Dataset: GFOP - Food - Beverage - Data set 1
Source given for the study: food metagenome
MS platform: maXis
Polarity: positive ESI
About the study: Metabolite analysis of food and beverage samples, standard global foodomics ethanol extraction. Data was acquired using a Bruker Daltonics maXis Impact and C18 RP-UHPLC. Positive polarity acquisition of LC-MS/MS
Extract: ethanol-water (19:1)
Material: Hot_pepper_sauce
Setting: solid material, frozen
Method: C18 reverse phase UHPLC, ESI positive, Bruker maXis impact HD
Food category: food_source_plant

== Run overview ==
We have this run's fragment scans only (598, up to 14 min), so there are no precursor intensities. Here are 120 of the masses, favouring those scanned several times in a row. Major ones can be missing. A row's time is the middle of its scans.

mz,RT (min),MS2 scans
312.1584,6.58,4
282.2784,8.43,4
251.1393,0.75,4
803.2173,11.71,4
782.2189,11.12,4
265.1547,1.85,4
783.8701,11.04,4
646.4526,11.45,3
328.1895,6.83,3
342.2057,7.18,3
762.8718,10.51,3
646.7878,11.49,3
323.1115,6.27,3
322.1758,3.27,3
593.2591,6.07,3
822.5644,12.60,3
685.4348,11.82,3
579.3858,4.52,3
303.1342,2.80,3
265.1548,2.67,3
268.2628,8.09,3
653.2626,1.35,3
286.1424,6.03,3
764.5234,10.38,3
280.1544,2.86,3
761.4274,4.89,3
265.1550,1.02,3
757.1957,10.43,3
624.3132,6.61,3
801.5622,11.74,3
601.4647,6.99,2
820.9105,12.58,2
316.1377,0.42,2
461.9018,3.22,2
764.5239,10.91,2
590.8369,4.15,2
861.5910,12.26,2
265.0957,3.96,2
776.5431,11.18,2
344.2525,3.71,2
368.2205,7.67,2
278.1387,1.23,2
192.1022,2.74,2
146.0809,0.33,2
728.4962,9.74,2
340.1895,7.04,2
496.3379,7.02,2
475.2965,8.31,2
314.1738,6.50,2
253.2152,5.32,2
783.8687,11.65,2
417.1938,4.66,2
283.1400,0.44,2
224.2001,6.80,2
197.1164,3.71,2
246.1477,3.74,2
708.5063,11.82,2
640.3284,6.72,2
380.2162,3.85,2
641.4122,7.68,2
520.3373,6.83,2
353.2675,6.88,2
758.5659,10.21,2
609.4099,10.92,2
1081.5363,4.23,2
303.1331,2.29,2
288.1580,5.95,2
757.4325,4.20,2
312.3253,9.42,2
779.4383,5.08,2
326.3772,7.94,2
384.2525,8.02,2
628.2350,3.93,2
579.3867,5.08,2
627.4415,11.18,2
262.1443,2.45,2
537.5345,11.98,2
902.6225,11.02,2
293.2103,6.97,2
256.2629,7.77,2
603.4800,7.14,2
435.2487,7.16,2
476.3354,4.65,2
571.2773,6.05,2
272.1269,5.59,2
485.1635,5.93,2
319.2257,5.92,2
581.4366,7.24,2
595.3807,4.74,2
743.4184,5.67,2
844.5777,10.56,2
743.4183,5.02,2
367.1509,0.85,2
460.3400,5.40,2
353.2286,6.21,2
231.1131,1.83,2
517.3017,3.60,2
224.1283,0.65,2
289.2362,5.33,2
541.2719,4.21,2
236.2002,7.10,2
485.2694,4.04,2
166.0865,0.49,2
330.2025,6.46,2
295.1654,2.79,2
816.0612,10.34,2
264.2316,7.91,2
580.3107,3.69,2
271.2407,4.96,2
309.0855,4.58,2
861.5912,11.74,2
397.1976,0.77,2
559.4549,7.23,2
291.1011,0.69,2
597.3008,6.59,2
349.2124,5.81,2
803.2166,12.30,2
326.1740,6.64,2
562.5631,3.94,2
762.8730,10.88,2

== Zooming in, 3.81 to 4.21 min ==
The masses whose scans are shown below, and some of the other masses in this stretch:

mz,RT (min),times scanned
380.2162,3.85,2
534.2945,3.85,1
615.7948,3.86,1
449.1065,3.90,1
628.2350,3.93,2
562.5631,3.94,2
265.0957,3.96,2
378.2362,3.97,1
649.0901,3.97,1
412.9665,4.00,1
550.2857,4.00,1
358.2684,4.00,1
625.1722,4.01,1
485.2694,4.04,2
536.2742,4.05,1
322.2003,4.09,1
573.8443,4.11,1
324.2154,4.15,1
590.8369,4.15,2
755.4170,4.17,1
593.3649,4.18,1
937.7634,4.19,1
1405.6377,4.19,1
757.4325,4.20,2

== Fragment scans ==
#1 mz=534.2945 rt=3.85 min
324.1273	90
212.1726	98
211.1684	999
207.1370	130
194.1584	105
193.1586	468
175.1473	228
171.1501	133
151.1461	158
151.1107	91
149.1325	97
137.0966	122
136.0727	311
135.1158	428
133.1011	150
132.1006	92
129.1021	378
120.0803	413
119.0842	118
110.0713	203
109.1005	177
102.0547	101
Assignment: Fragments with one fitting formula: 149.1325 C11H17+, 135.1158 C10H15+, 133.1011 C10H13+, 129.1021 C6H13N2O+, 120.0803 C8H10N+, 109.1005 C8H13+, 102.0547 C4H8NO2+. Often a marker: 120.0803 (phenylalanine immonium); isomers are possible.

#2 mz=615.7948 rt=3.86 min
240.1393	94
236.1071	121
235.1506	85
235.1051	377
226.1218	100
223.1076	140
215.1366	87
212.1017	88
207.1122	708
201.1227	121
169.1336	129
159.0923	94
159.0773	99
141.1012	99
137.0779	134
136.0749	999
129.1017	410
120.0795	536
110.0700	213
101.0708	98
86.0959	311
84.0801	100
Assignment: Fragments with one fitting formula: 169.1336 C9H17N2O+, 120.0795 C8H10N+, 101.0708 C4H9N2O+, 86.0959 C5H12N+, 84.0801 C5H10N+. Often a marker: 120.0795 (phenylalanine immonium), 86.0959 (leucine or isoleucine immonium); isomers are possible.

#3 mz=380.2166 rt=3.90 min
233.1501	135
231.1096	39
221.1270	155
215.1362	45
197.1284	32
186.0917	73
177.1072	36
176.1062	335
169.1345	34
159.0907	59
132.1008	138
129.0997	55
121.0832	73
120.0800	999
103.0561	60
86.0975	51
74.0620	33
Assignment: [M+H]+ of C19H29N3O5; a weak lead is Phe-Leu-Thr, CC(C)CC(NC(=O)C(N)Cc1ccccc1)C(=O)NC(C(=O)O)C(C)O or something close to it. Confidence 0.52.
Fragment ions: 120.0800: C8H10N+; 132.1008: C6H14NO2+; 159.0907: C10H11N2+; 176.1062: C11H14NO+; 186.0917: C12H12NO+; 221.1270: C12H17N2O2+; 233.1501: C10H21N2O4+

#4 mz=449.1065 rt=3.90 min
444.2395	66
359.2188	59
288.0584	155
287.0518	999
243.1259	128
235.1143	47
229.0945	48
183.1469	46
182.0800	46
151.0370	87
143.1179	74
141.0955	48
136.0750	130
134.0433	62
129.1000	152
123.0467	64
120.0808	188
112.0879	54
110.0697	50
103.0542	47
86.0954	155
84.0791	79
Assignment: Fragments with one fitting formula: 143.1179 C7H15N2O+, 120.0808 C8H10N+, 86.0954 C5H12N+. Often a marker: 120.0808 (phenylalanine immonium), 86.0954 (leucine or isoleucine immonium); isomers are possible.

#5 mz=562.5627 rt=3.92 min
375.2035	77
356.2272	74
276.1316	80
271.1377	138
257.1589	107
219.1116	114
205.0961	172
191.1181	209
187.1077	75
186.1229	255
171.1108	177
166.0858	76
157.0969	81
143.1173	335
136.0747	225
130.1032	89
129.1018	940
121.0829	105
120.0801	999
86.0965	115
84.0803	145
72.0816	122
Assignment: Fragments with one fitting formula: 157.0969 C7H13N2O2+, 120.0801 C8H10N+, 86.0965 C5H12N+, 84.0803 C5H10N+. Often a marker: 120.0801 (phenylalanine immonium); isomers are possible.

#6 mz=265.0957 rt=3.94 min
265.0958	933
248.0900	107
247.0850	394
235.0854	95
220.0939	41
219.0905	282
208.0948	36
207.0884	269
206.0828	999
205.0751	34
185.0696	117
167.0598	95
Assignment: [M+H]+ of C16H12N2O2, probably Perlolyrine, OCc1ccc(-c2nccc3c2[nH]c2ccccc23)o1. Confidence 0.74.
Fragment ions: 167.0598: C11H7N2+ (*c1nccc2c1[nH]c1ccccc12); 185.0696: C11H9N2O+ (loss of C5H4O); 206.0828: C14H10N2+•; 219.0905: C15H11N2+ (loss of CH2O2); 235.0854: C15H11N2O+ (loss of CH2O); 247.0850: C16H11N2O+ (loss of H2O); 265.0958: C16H13N2O2+ (precursor)
Candidates for C16H12N2O2 [M+H]+, with the chance of each: Perlolyrine, OCc1ccc(-c2nccc3c2[nH]c2ccccc23)o1 (0.74); other (0.26)

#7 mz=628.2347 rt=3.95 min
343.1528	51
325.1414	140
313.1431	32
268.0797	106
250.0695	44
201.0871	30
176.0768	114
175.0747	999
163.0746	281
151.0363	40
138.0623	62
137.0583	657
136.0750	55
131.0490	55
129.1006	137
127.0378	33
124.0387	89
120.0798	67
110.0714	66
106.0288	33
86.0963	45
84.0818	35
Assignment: The ion is C32H38NO12+. Confidence 0.92.
Fragment ions: 86.0963: C5H12N+; 120.0798: C8H10N+; 124.0387: C6H6NO2+; 131.0490: C9H7O+; 136.0750: C8H10NO+; 137.0583: C8H9O2+; 163.0746: C10H11O2+; 175.0747: C11H11O2+; 250.0695: C12H12NO5+; 268.0797: C12H14NO6+; 325.1414: C20H21O4+; 343.1528: C20H23O5+

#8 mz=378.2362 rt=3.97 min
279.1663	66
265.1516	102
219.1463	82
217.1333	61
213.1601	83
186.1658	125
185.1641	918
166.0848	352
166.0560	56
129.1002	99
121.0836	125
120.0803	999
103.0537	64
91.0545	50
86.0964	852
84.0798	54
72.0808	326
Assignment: C20H32N3O4+; most likely C20H31N3O4 as [M+H]+. No structure assigned. Confidence 0.99. Class: Polypeptides.
Fragment ions: 72.0808: C4H10N+; 84.0798: C5H10N+; 86.0964: C5H12N+; 91.0545: C7H7+; 103.0537: C8H7+; 120.0803: C8H10N+; 166.0848: C9H12NO2+; 185.1641: C10H21N2O+; 213.1601: C11H21N2O2+; 217.1333: C13H17N2O+
Candidates for C20H31N3O4 [M+H]+, with the chance of each: Val-Leu-Phe, CC(C)CC(NC(=O)C(N)C(C)C)C(=O)NC(Cc1ccccc1)C(=O)O (0.19); Val-Ile-Phe, CCC(C)C(NC(=O)C(N)C(C)C)C(=O)NC(Cc1ccccc1)C(=O)O (0.08); other (0.73)

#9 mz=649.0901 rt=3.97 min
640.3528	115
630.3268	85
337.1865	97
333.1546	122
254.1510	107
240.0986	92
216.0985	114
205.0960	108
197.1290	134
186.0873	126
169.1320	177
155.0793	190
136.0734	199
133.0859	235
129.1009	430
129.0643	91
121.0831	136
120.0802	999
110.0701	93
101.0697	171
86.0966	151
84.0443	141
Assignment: Fragments with one fitting formula: 133.0859 C6H13O3+, 120.0802 C8H10N+, 110.0701 C5H8N3+, 101.0697 C4H9N2O+, 86.0966 C5H12N+, 84.0443 C4H6NO+. Often a marker: 133.0859 (polyethylene glycol unit), 120.0802 (phenylalanine immonium), 86.0966 (leucine or isoleucine immonium); isomers are possible.

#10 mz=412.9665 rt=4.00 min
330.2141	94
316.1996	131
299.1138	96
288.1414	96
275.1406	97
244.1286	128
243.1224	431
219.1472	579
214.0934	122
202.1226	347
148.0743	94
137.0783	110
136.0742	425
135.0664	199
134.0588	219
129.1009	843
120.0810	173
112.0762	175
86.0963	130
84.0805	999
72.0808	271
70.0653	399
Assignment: Fragments with one fitting formula: 120.0810 C8H10N+, 112.0762 C6H10NO+, 86.0963 C5H12N+, 84.0805 C5H10N+, 72.0808 C4H10N+, 70.0653 C4H8N+. Often a marker: 120.0810 (phenylalanine immonium), 84.0805 (lysine or pipecolate immonium), 70.0653 (proline immonium); isomers are possible.

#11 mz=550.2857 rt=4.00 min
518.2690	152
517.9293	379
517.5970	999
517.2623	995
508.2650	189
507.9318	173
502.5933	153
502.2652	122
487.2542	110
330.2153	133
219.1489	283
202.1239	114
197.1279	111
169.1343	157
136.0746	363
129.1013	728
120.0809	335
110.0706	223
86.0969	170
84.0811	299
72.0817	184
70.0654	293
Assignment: Fragments with one fitting formula: 120.0809 C8H10N+, 110.0706 C5H8N3+, 86.0969 C5H12N+, 84.0811 C5H10N+, 70.0654 C4H8N+. Often a marker: 120.0809 (phenylalanine immonium), 110.0706 (histidine immonium), 86.0969 (leucine or isoleucine immonium); isomers are possible.

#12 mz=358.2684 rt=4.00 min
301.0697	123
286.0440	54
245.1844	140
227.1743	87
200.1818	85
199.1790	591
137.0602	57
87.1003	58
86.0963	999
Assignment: C18H36N3O4+; most likely C18H35N3O4 as [M+H]+. No structure assigned. Confidence 0.98.
Fragment ions: 86.0963: C5H12N+; 137.0602: C8H9O2+; 199.1790: C11H23N2O+; 227.1743: C12H23N2O2+; 245.1844: C12H25N2O3+
Candidates for C18H35N3O4 [M+H]+, with the chance of each: Leu-leu-leu, CC(C)CC(N)C(=O)NC(CC(C)C)C(=O)NC(CC(C)C)C(=O)O (0.15); Ile-Ile-Ile, CCC(C)C(N)C(=O)NC(C(=O)NC(C(=O)O)C(C)CC)C(C)CC (0.04); other (0.81)

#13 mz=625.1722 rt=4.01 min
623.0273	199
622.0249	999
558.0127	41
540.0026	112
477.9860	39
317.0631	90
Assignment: The ion is C28H33O16+. Much of the strong signal is not assigned to this ion.

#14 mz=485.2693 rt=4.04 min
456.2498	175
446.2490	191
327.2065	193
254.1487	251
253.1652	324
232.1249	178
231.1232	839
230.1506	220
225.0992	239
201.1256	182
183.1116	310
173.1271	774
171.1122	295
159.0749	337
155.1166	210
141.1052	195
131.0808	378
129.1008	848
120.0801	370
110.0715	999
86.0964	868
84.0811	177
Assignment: Tentative formulas, best first: C21H37N6O7+ 0.26. Fragments with one fitting formula: 131.0808 C5H11N2O2+, 120.0801 C8H10N+, 86.0964 C5H12N+, 84.0811 C5H10N+. Often a marker: 120.0801 (phenylalanine immonium), 86.0964 (leucine or isoleucine immonium), 84.0811 (lysine or pipecolate immonium); isomers are possible.

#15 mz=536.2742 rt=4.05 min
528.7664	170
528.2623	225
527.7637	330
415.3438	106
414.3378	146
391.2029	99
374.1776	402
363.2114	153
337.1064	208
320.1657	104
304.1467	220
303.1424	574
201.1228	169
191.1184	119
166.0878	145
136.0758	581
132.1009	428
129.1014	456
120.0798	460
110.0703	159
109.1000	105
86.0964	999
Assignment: Tentative formulas, best first: C30H38N3O6+ 0.17. Fragments with one fitting formula: 136.0758 C8H10NO+, 120.0798 C8H10N+, 110.0703 C5H8N3+, 109.1000 C8H13+, 86.0964 C5H12N+. Often a marker: 136.0758 (tyrosine immonium), 120.0798 (phenylalanine immonium), 110.0703 (histidine immonium); isomers are possible.

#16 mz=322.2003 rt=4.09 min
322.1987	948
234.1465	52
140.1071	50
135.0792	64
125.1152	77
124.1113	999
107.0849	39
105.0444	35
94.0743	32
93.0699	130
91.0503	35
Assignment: C18H28NO4+; most likely C18H27NO4 as [M+H]+. No structure assigned. Confidence 0.97.
Fragment ions: 93.0699: C7H9+; 124.1113: C8H14N+; 135.0792: C9H11O+; 140.1071: C8H14NO+; 322.1987: C18H28NO4+ (precursor)

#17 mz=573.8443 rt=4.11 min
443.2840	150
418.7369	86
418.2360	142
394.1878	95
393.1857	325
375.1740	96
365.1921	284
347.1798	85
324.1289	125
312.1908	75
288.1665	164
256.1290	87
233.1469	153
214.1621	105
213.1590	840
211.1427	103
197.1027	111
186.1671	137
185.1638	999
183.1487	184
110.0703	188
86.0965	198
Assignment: Fragments with one fitting formula: 110.0703 C5H8N3+, 86.0965 C5H12N+. Often a marker: 110.0703 (histidine immonium), 86.0965 (leucine or isoleucine immonium); isomers are possible.

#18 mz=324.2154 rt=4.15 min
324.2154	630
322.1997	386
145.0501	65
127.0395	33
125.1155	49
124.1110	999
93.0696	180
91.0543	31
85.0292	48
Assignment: C18H30NO4+; most likely C18H29NO4 as [M+H]+. No structure assigned. Confidence 0.96.
Fragment ions: 93.0696: C7H9+; 124.1110: C8H14N+; 324.2154: C18H30NO4+ (precursor)
Candidates for C18H29NO4 [M+H]+, with the chance of each: CN1C2CCC1CC(OC(=O)C1C(O)C(O)C3CC1C3(C)C)C2 (0.24); other (0.76)

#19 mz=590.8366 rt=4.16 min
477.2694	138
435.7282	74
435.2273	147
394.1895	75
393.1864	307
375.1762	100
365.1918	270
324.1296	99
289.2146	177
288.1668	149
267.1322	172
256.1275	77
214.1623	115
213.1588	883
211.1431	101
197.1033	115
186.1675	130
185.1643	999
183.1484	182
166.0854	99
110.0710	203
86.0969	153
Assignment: Fragments with one fitting formula: 86.0969 C5H12N+. Often a marker: 86.0969 (leucine or isoleucine immonium); isomers are possible.

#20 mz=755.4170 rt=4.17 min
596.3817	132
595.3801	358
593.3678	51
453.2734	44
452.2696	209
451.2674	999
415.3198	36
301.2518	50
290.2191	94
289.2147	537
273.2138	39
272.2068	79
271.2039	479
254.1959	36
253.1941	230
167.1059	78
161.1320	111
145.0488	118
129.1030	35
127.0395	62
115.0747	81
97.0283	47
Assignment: Ion formula probably C39H63O14+. Confidence 0.90. Class: Steroids and steroid derivatives.
Fragment ions: 97.0283: C5H5O2+; 115.0747: C6H11O2+; 127.0395: C6H7O3+; 145.0488: C6H9O4+; 161.1320: C12H17+; 167.1059: C10H15O2+; 253.1941: C19H25+; 271.2039: C19H27O+; 289.2147: C19H29O2+; 301.2518: C21H33O+; 451.2674: C25H39O7+; 593.3678: C33H53O9+; 595.3801: C33H55O9+

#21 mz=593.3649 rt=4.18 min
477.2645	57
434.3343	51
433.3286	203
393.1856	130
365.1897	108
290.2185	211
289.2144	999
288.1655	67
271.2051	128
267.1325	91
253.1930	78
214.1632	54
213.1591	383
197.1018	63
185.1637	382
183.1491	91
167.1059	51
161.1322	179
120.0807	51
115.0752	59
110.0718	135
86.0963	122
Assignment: Fragments with one fitting formula: 161.1322 C12H17+, 120.0807 C8H10N+, 115.0752 C6H11O2+, 86.0963 C5H12N+.

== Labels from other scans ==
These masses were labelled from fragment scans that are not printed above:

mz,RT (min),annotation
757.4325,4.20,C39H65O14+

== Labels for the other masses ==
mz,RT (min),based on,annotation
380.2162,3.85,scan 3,"tentatively Phe-Leu-Thr or an isomer, C19H29N3O5 [M+H]+"
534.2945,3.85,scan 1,unknown
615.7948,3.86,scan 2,unknown
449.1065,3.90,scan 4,unknown
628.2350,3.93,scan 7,C32H38NO12+
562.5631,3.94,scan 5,unknown
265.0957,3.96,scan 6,"likely Perlolyrine, C16H12N2O2 [M+H]+"
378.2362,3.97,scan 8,probably C20H31N3O4 [M+H]+
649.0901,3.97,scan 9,unknown
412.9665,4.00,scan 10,unknown
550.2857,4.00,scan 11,unknown
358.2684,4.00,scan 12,probably C18H35N3O4 [M+H]+
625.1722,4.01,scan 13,probably C28H33O16+ (the spectrum may be mixed)
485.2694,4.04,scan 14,unknown
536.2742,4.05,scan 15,unknown
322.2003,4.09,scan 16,probably C18H27NO4 [M+H]+
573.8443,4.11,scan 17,unknown
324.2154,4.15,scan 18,probably C18H29NO4 [M+H]+
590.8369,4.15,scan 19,unknown
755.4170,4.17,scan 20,tentatively C39H63O14+
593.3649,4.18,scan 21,unknown
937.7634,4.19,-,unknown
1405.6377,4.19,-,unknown